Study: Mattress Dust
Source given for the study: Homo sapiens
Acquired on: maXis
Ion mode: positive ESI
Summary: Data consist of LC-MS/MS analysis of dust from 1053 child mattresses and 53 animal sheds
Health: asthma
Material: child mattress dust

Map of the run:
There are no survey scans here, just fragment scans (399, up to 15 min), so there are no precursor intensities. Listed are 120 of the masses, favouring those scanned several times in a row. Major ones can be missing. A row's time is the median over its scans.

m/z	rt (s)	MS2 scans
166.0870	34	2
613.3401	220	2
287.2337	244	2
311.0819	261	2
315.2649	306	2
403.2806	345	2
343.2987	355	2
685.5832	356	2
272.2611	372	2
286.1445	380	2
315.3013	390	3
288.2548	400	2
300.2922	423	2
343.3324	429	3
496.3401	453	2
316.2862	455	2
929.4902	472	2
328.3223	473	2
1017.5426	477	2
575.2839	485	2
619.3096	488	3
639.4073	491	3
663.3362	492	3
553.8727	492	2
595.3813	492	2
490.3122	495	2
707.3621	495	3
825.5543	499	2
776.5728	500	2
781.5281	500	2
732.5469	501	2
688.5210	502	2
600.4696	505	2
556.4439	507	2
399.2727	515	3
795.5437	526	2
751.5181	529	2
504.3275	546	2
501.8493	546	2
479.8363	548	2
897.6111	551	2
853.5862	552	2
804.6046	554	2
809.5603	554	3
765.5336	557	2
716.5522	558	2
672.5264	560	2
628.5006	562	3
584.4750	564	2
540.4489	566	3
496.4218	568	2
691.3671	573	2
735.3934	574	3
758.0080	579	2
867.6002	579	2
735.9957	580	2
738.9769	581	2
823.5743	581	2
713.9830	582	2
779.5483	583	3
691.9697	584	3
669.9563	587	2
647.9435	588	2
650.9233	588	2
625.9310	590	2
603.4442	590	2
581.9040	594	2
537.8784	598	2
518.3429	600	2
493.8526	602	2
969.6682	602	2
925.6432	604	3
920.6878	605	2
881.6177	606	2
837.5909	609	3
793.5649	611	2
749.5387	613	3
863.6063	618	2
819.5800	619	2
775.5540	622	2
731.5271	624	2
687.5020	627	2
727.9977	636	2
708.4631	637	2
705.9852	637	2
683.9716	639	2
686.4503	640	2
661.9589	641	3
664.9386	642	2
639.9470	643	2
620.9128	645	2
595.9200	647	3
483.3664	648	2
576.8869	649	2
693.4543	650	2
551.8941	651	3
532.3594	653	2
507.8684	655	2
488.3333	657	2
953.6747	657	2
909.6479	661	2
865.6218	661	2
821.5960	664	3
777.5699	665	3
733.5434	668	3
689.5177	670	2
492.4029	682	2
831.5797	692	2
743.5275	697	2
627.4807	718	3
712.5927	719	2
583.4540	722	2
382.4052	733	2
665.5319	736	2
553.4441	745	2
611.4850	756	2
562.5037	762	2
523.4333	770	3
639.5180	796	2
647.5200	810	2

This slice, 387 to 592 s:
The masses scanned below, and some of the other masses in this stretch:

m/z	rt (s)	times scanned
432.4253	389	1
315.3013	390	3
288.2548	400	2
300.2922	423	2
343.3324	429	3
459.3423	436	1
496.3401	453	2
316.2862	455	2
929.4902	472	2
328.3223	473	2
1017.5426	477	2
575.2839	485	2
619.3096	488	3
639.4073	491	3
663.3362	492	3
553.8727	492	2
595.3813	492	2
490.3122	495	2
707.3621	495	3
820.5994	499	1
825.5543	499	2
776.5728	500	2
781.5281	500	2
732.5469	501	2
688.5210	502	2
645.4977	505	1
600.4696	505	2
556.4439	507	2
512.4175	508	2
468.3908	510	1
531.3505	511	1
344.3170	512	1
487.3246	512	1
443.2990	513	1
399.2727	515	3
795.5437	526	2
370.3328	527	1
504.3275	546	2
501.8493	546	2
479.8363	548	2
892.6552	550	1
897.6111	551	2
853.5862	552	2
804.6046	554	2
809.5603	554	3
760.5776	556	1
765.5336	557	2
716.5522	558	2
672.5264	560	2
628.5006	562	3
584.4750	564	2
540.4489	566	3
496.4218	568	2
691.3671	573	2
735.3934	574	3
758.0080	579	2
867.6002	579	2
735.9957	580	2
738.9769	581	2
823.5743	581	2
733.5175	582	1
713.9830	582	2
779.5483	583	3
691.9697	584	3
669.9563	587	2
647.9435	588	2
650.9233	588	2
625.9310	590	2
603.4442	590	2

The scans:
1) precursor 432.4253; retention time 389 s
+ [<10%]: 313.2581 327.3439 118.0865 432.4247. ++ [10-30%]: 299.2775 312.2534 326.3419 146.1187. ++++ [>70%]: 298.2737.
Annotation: Tentative composition C25H55N2O3+. What was isolated is the M+1 isotope of that ion.

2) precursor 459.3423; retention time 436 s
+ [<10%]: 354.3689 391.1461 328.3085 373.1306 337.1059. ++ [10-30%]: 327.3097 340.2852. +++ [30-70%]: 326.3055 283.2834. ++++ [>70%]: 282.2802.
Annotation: Likely formula C24H46N2O6 ([M+H]+, ion C24H47N2O6+). This scan alone may not settle the call. Estimated probability 0.80.
Peak formulas, by exact mass: 340.2852 = C20H38NO3+; 326.3055 = C20H40NO2+; 282.2802 = C18H36NO+
Candidates for C24H46N2O6 [M+H]+, with the chance of each: CCCCCCCCCCCCCCCC(=O)N(CCO)CCN(CC(=O)O)CC(=O)O: 39%; not listed: 61%

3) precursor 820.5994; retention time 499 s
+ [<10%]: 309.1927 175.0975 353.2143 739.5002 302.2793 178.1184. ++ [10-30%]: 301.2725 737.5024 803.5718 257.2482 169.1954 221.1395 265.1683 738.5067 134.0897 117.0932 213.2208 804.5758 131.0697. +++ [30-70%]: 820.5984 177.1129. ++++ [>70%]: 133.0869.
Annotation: Likely formula C40H82O15 ([M+NH4]+, ion C40H86NO15+). Estimated probability 0.74.
Peak formulas, by exact mass: 820.5984 = C40H86NO15+ (precursor); 803.5718 = C40H83O15+; 309.1927 = C14H29O7+; 301.2725 = C18H37O3+; 257.2482 = C16H33O2+; 221.1395 = C10H21O5+; 213.2208 = C14H29O+; 175.0975 = C8H15O4+; 169.1954 = C12H25+; 131.0697 = C6H11O3+
Candidates for C40H82O15 [M+NH4]+, with the chance of each: CCCCCCCCCCCCOCCOCCOCCOCCOCCOCCOCCOCCOCCOCCOCCOCCOCCOCCO: 43%; CCCCCCOCCOCCOCCOCCOCCOCCOCCOCCOCCOCCOCCOCCOCCOCCOCCCCCC: 9%; not listed: 48%

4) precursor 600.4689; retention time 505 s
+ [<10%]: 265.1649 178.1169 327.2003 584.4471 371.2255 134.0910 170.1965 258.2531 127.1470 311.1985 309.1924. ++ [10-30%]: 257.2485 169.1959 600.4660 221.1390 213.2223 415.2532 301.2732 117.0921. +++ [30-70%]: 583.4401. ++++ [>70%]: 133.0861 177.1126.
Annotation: Tentatively Polidocanol, CCCCCCCCCCCCOCCOCCOCCOCCOCCOCCOCCOCCOCCO or a related isomer (C30H62O10, [M+NH4]+). Estimated probability 0.58.
Peak formulas, by exact mass: 600.4660 = C30H66NO10+ (precursor); 583.4401 = C30H63O10+; 415.2532 = C18H39O10+; 371.2255 = C16H35O9+; 327.2003 = C14H31O8+; 311.1985 = C21H27O2+; 309.1924 = C14H29O7+; 301.2732 = C18H37O3+; 265.1649 = C12H25O6+; 257.2485 = C16H33O2+; 221.1390 = C10H21O5+; 213.2223 = C14H29O+; 169.1959 = C12H25+; 127.1470 = C9H19+; 117.0921 = C6H13O2+

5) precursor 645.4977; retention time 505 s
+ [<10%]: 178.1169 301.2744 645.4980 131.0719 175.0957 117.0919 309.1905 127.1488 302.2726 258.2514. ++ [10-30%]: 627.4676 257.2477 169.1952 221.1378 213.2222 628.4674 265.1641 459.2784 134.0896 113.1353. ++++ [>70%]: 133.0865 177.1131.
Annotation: Mass differences fit NH3 to 628.4674. Fragments with one fitting formula: 169.1952 C12H25+, 127.1488 C9H19+. Candidate ion formulas, none certain: C34H69N4O5S+ 0.28; C37H65N4O5+ 0.24. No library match.

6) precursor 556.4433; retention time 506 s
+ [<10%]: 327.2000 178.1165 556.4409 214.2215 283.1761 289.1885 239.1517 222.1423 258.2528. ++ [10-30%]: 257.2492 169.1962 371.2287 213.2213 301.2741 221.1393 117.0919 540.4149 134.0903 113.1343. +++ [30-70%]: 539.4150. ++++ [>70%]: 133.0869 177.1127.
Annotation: Tentatively Octaethylene glycol monododecyl ether, CCCCCCCCCCCCOCCOCCOCCOCCOCCOCCOCCOCCO or a related isomer (C28H58O9, [M+NH4]+). Estimated probability 0.60.
Peak formulas, by exact mass: 556.4409 = C28H62NO9+ (precursor); 540.4149 = C27H58NO9+; 539.4150 = C28H59O9+; 371.2287 = C16H35O9+; 327.2000 = C14H31O8+; 301.2741 = C18H37O3+; 283.1761 = C12H27O7+; 257.2492 = C16H33O2+; 221.1393 = C10H21O5+; 213.2213 = C14H29O+; 169.1962 = C12H25+; 117.0919 = C6H13O2+; 113.1343 = C8H17+

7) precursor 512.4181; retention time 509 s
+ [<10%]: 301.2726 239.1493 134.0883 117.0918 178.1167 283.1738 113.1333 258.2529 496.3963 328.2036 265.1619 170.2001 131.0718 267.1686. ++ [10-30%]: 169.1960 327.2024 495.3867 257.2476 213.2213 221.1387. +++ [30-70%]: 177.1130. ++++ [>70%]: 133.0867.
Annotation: Tentatively Dodecylheptaglycol, CCCCCCCCCCCCOCCOCCOCCOCCOCCOCCOCCO or a related isomer (C26H54O8, [M+NH4]+). Estimated probability 0.64.
Peak formulas, by exact mass: 495.3867 = C26H55O8+; 327.2024 = C14H31O8+; 283.1738 = C12H27O7+; 265.1619 = C12H25O6+; 257.2476 = C16H33O2+; 239.1493 = C10H23O6+; 221.1387 = C10H21O5+; 213.2213 = C14H29O+; 169.1960 = C12H25+; 117.0918 = C6H13O2+; 113.1333 = C8H17+

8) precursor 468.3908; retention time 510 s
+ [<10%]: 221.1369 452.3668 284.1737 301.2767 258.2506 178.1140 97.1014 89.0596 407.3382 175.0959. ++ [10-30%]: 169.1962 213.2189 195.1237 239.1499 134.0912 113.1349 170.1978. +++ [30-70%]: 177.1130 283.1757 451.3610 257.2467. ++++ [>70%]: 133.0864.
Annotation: Tentatively Hexaethylene glycol monododecyl ether, CCCCCCCCCCCCOCCOCCOCCOCCOCCOCCO or a related isomer (C24H50O7, [M+NH4]+). Estimated probability 0.53.
Peak formulas, by exact mass: 451.3610 = C24H51O7+; 407.3382 = C22H47O6+; 283.1757 = C12H27O7+; 257.2467 = C16H33O2+; 239.1499 = C10H23O6+; 213.2189 = C14H29O+; 195.1237 = C8H19O5+; 175.0959 = C8H15O4+; 169.1962 = C12H25+; 97.1014 = C7H13+

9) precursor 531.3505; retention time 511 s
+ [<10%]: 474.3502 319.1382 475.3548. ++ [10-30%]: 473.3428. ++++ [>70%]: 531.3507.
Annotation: Tentatively CCCCCCCCCCCCOCCOCCOCCOCCOCCOCCOCC(=O)O or a related isomer (C26H52O9, [M+Na]+). This scan alone may not settle the call. Estimated probability 0.64.
Peak formulas, by exact mass: 531.3507 = C26H52NaO9+ (precursor); 319.1382 = C12H24NaO8+

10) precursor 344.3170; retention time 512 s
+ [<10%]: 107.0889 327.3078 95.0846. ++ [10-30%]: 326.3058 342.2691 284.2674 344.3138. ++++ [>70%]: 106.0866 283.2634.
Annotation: Likely N,N-bis(2-hydroxyethyl)hexadecanamide, CCCCCCCCCCCCCCCC(=O)N(CCO)CCO or a close isomer (C20H41NO3, [M+H]+). Estimated probability 0.75. Likely class: Fatty Acyls.
Peak formulas, by exact mass: 344.3138 = C20H42NO3+ (precursor); 326.3058 = C20H40NO2+; 283.2634 = C18H35O2+; 106.0866 = C4H12NO2+

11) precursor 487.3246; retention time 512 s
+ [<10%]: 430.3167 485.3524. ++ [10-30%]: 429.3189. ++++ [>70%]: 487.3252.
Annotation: Likely 3,6,9,12,15,18-Hexaoxatriacontanoic acid, CCCCCCCCCCCCOCCOCCOCCOCCOCCOCC(=O)O or a close isomer (C24H48O8, [M+Na]+). This scan alone may not settle the call. Estimated probability 0.70.

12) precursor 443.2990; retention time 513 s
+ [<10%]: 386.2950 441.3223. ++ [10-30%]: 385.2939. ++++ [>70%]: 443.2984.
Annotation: Tentatively 3,6,9,12,15-Pentaoxaheptacosanoicacid, CCCCCCCCCCCCOCCOCCOCCOCCOCC(=O)O or a related isomer (C22H44O7, [M+Na]+). Estimated probability 0.55.

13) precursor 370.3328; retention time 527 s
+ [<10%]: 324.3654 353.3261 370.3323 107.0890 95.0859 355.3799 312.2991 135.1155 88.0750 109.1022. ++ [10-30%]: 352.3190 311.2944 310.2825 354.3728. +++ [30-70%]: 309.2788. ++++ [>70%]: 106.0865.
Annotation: A weak lead: FA 18:1 amide of diethanolamine, C22H43NO3, [M+H]+. Estimated probability 0.70.
Peak formulas, by exact mass: 370.3323 = C22H44NO3+ (precursor); 352.3190 = C22H42NO2+; 311.2944 = C20H39O2+; 309.2788 = C20H37O2+; 135.1155 = C10H15+; 106.0865 = C4H12NO2+; 95.0859 = C7H11+

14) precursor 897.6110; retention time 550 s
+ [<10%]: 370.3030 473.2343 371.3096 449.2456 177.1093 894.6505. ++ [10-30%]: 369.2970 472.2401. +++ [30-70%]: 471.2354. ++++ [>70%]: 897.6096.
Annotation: Likely formula C44H90O16 ([M+Na]+, ion C44H90NaO16+). Another ion of the same compound would help confirm this. Estimated probability 0.80.

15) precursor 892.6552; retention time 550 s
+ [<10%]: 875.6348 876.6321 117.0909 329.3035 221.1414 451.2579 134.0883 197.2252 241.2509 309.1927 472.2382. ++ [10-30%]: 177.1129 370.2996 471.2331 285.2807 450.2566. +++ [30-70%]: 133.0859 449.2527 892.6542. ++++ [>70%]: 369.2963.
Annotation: Appears at about the same time as scan 14, and together they fit one molecule, C44H90O16, as [M+Na]+ there and [M+NH4]+ here. So this ion is probably C44H94NO16+.
Peak formulas, by exact mass: 892.6542 = C44H94NO16+ (precursor); 876.6321 = C43H90NO16+; 875.6348 = C44H91O16+; 449.2527 = C25H37O7+; 369.2963 = C22H41O4+; 329.3035 = C20H41O3+; 309.1927 = C14H29O7+; 285.2807 = C18H37O2+; 241.2509 = C16H33O+; 197.2252 = C14H29+; 117.0909 = C6H13O2+
Candidates for C44H90O16 [M+NH4]+, with the chance of each: CCCCCCCCCCCCCCOCCOCCOCCOCCOCCOCCOCCOCCOCCOCCOCCOCCOCCOCCOCCO: 10%; not listed: 90%

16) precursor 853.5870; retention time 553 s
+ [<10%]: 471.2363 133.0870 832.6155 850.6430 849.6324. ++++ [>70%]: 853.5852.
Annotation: The ion is C42H86NaO15+. Another ion of the same compound would help confirm this.

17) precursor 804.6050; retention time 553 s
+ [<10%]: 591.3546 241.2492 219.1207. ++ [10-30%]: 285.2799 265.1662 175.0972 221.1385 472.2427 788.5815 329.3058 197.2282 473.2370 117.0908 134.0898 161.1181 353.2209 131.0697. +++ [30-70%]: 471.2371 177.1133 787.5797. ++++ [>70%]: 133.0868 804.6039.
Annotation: Tentatively CCCCCCCCCCCCCCOCCOCCOCCOCCOCCOCCOCCOCCOCCOCCOCCOCCOCCO or a related isomer (C40H82O14, [M+NH4]+). Estimated probability 0.50.
Peak formulas, by exact mass: 804.6039 = C40H86NO14+ (precursor); 787.5797 = C40H83O14+; 591.3546 = C26H55O14+; 329.3058 = C20H41O3+; 285.2799 = C18H37O2+; 265.1662 = C12H25O6+; 221.1385 = C10H21O5+; 219.1207 = C10H19O5+; 197.2282 = C14H29+; 175.0972 = C8H15O4+; 161.1181 = C8H17O3+; 131.0697 = C6H11O3+; 117.0908 = C6H13O2+
Candidates for C40H82O14 [M+NH4]+, with the chance of each: CCCCCCCCCCCCCCOCCOCCOCCOCCOCCOCCOCCOCCOCCOCCOCCOCCOCCO: 37%; not listed: 63%

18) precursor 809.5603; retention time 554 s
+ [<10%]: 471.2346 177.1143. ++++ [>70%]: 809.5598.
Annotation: Comes out with scan 17, and together they fit one molecule, C40H82O14, as [M+NH4]+ there and [M+Na]+ here. So this ion is probably C40H82NaO14+.

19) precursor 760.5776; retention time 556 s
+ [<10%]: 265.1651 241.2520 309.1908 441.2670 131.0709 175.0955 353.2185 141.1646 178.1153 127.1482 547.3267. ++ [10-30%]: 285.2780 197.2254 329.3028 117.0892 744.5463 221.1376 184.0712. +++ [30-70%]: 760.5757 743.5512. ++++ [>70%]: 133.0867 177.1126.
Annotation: Tentatively CCCCCCCCCCCCCCOCCOCCOCCOCCOCCOCCOCCOCCOCCOCCOCCOCCO or a related isomer (C38H78O13, [M+NH4]+). Estimated probability 0.51.
Peak formulas, by exact mass: 760.5757 = C38H82NO13+ (precursor); 744.5463 = C37H78NO13+; 743.5512 = C38H79O13+; 547.3267 = C24H51O13+; 353.2185 = C16H33O8+; 329.3028 = C20H41O3+; 309.1908 = C14H29O7+; 285.2780 = C18H37O2+; 265.1651 = C12H25O6+; 241.2520 = C16H33O+; 221.1376 = C10H21O5+; 197.2254 = C14H29+; 175.0955 = C8H15O4+; 141.1646 = C10H21+; 131.0709 = C6H11O3+; 127.1482 = C9H19+; 117.0892 = C6H13O2+
Candidates for C38H78O13 [M+NH4]+, with the chance of each: CCCCCCCCCCCCCCOCCOCCOCCOCCOCCOCCOCCOCCOCCOCCOCCOCCO: 38%; not listed: 62%

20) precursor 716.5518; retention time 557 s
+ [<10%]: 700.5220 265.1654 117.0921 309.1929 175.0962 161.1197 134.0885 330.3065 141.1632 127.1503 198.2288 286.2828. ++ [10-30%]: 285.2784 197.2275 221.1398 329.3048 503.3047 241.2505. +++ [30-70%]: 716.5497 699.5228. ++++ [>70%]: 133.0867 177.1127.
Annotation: Likely formula C36H74O12 ([M+NH4]+, ion C36H78NO12+). Estimated probability 0.87.
Peak formulas, by exact mass: 716.5497 = C36H78NO12+ (precursor); 700.5220 = C35H74NO12+; 699.5228 = C36H75O12+; 503.3047 = C22H47O12+; 329.3048 = C20H41O3+; 285.2784 = C18H37O2+; 265.1654 = C12H25O6+; 241.2505 = C16H33O+; 221.1398 = C10H21O5+; 197.2275 = C14H29+; 175.0962 = C8H15O4+; 141.1632 = C10H21+; 117.0921 = C6H13O2+
Candidates for C36H74O12 [M+NH4]+, with the chance of each: CCCCCCCCCCCCCCOCCOCCOCCOCCOCCOCCOCCOCCOCCOCCOCCO: 43%; not listed: 57%

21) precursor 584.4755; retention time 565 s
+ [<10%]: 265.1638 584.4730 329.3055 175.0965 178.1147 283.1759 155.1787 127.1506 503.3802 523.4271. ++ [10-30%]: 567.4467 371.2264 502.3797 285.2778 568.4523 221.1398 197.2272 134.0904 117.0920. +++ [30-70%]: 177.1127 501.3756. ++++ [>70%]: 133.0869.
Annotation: Tentatively CCCCCCCCCCCCCCOCCOCCOCCOCCOCCOCCOCCOCCO or a related isomer (C30H62O9, [M+NH4]+). Estimated probability 0.51.
Peak formulas, by exact mass: 584.4730 = C30H66NO9+ (precursor); 567.4467 = C30H63O9+; 371.2264 = C16H35O9+; 285.2778 = C18H37O2+; 283.1759 = C12H27O7+; 265.1638 = C12H25O6+; 221.1398 = C10H21O5+; 197.2272 = C14H29+; 175.0965 = C8H15O4+; 155.1787 = C11H23+; 117.0920 = C6H13O2+

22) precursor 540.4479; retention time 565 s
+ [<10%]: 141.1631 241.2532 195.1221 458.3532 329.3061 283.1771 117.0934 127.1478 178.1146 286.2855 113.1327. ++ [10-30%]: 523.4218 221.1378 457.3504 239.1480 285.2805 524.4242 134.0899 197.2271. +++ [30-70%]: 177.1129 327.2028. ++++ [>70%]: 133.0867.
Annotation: Likely formula C28H58O8 ([M+NH4]+, ion C28H62NO8+). This scan alone may not settle the call. Estimated probability 0.85.
Peak formulas, by exact mass: 523.4218 = C28H59O8+; 327.2028 = C14H31O8+; 285.2805 = C18H37O2+; 283.1771 = C12H27O7+; 241.2532 = C16H33O+; 239.1480 = C10H23O6+; 197.2271 = C14H29+; 195.1221 = C8H19O5+; 141.1631 = C10H21+; 127.1478 = C9H19+; 113.1327 = C8H17+
Candidates for C28H58O8 [M+NH4]+, with the chance of each: CCCCCCCCCCCCCCOCCOCCOCCOCCOCCOCCOCCO: 36%; not listed: 64%

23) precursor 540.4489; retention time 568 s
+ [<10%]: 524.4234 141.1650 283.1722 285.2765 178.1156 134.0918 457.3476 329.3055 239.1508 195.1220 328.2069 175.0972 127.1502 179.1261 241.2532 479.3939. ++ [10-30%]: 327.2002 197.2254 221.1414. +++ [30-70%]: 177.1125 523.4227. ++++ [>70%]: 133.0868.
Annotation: Likely formula C28H58O8 ([M+NH4]+, ion C28H62NO8+). This scan alone may not settle the call. Estimated probability 0.82.
Peak formulas, by exact mass: 523.4227 = C28H59O8+; 479.3939 = C26H55O7+; 327.2002 = C14H31O8+; 285.2765 = C18H37O2+; 241.2532 = C16H33O+; 239.1508 = C10H23O6+; 197.2254 = C14H29+; 195.1220 = C8H19O5+; 179.1261 = C8H19O4+; 175.0972 = C8H15O4+; 141.1650 = C10H21+
Candidates for C28H58O8 [M+NH4]+, with the chance of each: CCCCCCCCCCCCCCOCCOCCOCCOCCOCCOCCOCCO: 36%; not listed: 64%

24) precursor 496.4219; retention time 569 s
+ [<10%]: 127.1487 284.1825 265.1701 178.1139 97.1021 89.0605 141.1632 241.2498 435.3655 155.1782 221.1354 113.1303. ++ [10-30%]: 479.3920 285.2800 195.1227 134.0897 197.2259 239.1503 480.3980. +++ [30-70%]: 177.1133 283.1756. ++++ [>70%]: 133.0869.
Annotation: Likely formula C26H54O7 ([M+NH4]+, ion C26H58NO7+). This scan alone may not settle the call. Estimated probability 0.85.
Peak formulas, by exact mass: 479.3920 = C26H55O7+; 435.3655 = C24H51O6+; 283.1756 = C12H27O7+; 241.2498 = C16H33O+; 239.1503 = C10H23O6+; 197.2259 = C14H29+; 195.1227 = C8H19O5+; 155.1782 = C11H23+; 141.1632 = C10H21+; 127.1487 = C9H19+; 97.1021 = C7H13+
Candidates for C26H54O7 [M+NH4]+, with the chance of each: 3,6,9,12,15,18-Hexaoxadotriacontan-1-ol, CCCCCCCCCCCCCCOCCOCCOCCOCCOCCOCCO: 35%; CCCCCCCCCCCCC(C)OCCOCCOCCOCCOCCOCCO (in silico): 6%; not listed: 59%

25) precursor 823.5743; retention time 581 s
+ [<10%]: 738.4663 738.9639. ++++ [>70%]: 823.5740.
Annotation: Likely formula C41H84O14 ([M+Na]+, ion C41H84NaO14+). Estimated probability 0.84. Likely class: Organooxygen compounds. Another ion of the same compound would help confirm this.

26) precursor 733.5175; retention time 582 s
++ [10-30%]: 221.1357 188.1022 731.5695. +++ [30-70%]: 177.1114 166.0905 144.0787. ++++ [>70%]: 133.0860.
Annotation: Candidate ion formulas, none certain: C43H74O7P+ 0.11. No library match.

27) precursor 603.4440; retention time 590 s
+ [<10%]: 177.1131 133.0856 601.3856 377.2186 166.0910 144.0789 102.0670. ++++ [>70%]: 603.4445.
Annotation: Likely formula C31H64O9 ([M+Na]+, ion C31H64NaO9+). Estimated probability 0.79.
Peak formulas, by exact mass: 603.4445 = C31H64NaO9+ (precursor); 377.2186 = C16H34NaO8+
Candidates for C31H64O9 [M+Na]+, with the chance of each: CCCCCCCCCCCCCOCCOCCOCCOCCOCCOCCOCCOCCOCC: 16%; CCCCCCCCCCCCCCCOCCOCCOCCOCCOCCOCCOCCOCCO: 5%; CCCCCCCCCCCCOCC(C)OCC(C)OCC(C)OCCOCCOCCOCCOCCO: 4%; not listed: 75%

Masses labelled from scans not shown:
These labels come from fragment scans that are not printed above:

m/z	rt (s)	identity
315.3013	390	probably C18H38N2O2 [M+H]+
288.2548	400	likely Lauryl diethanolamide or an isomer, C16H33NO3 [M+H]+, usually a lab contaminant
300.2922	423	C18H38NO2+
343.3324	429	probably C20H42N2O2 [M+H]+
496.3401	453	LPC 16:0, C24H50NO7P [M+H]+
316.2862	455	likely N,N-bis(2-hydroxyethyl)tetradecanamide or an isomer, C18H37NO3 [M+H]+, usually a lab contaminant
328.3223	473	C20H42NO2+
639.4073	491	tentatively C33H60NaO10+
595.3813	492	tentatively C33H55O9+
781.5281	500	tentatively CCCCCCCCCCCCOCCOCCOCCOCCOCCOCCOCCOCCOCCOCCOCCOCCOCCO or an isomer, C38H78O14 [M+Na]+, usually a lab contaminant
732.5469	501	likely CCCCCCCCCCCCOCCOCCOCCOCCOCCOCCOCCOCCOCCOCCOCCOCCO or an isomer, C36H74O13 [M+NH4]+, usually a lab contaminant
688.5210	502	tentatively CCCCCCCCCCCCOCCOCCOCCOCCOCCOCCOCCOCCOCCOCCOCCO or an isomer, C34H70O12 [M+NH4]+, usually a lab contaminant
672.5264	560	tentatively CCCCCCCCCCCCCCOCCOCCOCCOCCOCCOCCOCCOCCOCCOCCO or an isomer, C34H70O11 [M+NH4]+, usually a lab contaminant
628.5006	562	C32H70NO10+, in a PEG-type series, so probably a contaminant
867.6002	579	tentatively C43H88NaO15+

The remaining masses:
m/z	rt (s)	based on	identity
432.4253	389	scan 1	perhaps an isotope peak of C25H55N2O3+
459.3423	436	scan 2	probably C24H46N2O6 [M+H]+
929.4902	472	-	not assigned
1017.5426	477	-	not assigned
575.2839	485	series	likely an ethoxylated polymer, one of a series with steps of C2H4O
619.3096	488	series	likely an ethoxylated polymer, one of a series with steps of C2H4O
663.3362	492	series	likely an ethoxylated polymer, one of a series with steps of C2H4O
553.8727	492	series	likely an ethoxylated polymer, one of a series with steps of C2H4O
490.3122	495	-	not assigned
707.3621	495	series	likely an ethoxylated polymer, one of a series with steps of C2H4O
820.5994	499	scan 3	probably C40H82O15 [M+NH4]+
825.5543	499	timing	probably [M+Na]+ of the molecule that gives 820.5994 (C40H82O15)
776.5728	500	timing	probably [M+NH4]+ of the molecule that gives 781.5281 (C38H78O14), usually a lab contaminant
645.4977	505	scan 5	not assigned
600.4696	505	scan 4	tentatively Polidocanol or an isomer, C30H62O10 [M+NH4]+, usually a lab contaminant
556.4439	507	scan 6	tentatively Octaethylene glycol monododecyl ether or an isomer, C28H58O9 [M+NH4]+, usually a lab contaminant
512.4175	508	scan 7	tentatively Dodecylheptaglycol or an isomer, C26H54O8 [M+NH4]+, usually a lab contaminant
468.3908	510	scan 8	tentatively Hexaethylene glycol monododecyl ether or an isomer, C24H50O7 [M+NH4]+, usually a lab contaminant
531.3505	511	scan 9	tentatively CCCCCCCCCCCCOCCOCCOCCOCCOCCOCCOCC(=O)O or an isomer, C26H52O9 [M+Na]+, usually a lab contaminant
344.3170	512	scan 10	likely N,N-bis(2-hydroxyethyl)hexadecanamide or an isomer, C20H41NO3 [M+H]+, usually a lab contaminant
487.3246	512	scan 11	likely 3,6,9,12,15,18-Hexaoxatriacontanoic acid or an isomer, C24H48O8 [M+Na]+, usually a lab contaminant
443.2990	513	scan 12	tentatively 3,6,9,12,15-Pentaoxaheptacosanoicacid or an isomer, C22H44O7 [M+Na]+, usually a lab contaminant
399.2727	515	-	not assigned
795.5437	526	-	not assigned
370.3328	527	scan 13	tentatively FA 18:1 amide of diethanolamine, C22H43NO3 [M+H]+, usually a lab contaminant
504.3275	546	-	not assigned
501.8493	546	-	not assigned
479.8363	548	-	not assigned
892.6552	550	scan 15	probably C44H90O16 [M+NH4]+
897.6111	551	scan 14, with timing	probably [M+Na]+ of the molecule that gives 892.6552 (C44H90O16)
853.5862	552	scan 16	probably C42H86NaO15+
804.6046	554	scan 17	tentatively CCCCCCCCCCCCCCOCCOCCOCCOCCOCCOCCOCCOCCOCCOCCOCCOCCOCCO or an isomer, C40H82O14 [M+NH4]+, usually a lab contaminant
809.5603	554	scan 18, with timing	probably [M+Na]+ of the molecule that gives 804.6046 (C40H82O14), usually a lab contaminant
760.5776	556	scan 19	tentatively CCCCCCCCCCCCCCOCCOCCOCCOCCOCCOCCOCCOCCOCCOCCOCCOCCO or an isomer, C38H78O13 [M+NH4]+, usually a lab contaminant
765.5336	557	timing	probably [M+Na]+ of the molecule that gives 760.5776 (C38H78O13), usually a lab contaminant
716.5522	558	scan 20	probably C36H74O12 [M+NH4]+, in a PEG-type series, so probably a contaminant
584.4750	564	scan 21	tentatively CCCCCCCCCCCCCCOCCOCCOCCOCCOCCOCCOCCOCCO or an isomer, C30H62O9 [M+NH4]+, usually a lab contaminant
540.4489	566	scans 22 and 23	probably C28H58O8 [M+NH4]+, in a PEG-type series, so probably a contaminant
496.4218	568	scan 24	probably C26H54O7 [M+NH4]+, in a PEG-type series, so probably a contaminant
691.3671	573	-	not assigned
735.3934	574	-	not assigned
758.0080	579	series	likely an ethoxylated polymer, one of a series with steps of C2H4O
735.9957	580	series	likely an ethoxylated polymer, one of a series with steps of C2H4O
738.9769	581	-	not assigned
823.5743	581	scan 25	probably C41H84O14 [M+Na]+
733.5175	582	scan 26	not assigned
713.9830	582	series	likely an ethoxylated polymer, one of a series with steps of C2H4O
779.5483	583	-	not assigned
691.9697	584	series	likely an ethoxylated polymer, one of a series with steps of C2H4O
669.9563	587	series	likely an ethoxylated polymer, one of a series with steps of C2H4O
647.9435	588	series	likely an ethoxylated polymer, one of a series with steps of C2H4O
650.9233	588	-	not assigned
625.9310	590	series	likely an ethoxylated polymer, one of a series with steps of C2H4O
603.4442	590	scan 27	probably C31H64O9 [M+Na]+

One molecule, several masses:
- At 499 s, 2 masses probably come from one molecule, C40H82O15: 820.5994 [M+NH4]+ and 825.5543 [M+Na]+.
- At 500 s, 2 masses probably come from one molecule, tentatively CCCCCCCCCCCCOCCOCCOCCOCCOCCOCCOCCOCCOCCOCCOCCOCCOCCO or an isomer (C38H78O14), usually a lab contaminant: 781.5281 [M+Na]+ and 776.5728 [M+NH4]+.
- At 550 s, 2 masses probably come from one molecule, C44H90O16: 892.6552 [M+NH4]+ and 897.6111 [M+Na]+.
- At 554 s, 2 masses probably come from one molecule, tentatively CCCCCCCCCCCCCCOCCOCCOCCOCCOCCOCCOCCOCCOCCOCCOCCOCCOCCO or an isomer (C40H82O14), usually a lab contaminant: 804.6046 [M+NH4]+ and 809.5603 [M+Na]+.
- At 556 s, 2 masses probably come from one molecule, tentatively CCCCCCCCCCCCCCOCCOCCOCCOCCOCCOCCOCCOCCOCCOCCOCCOCCO or an isomer (C38H78O13), usually a lab contaminant: 760.5776 [M+NH4]+ and 765.5336 [M+Na]+.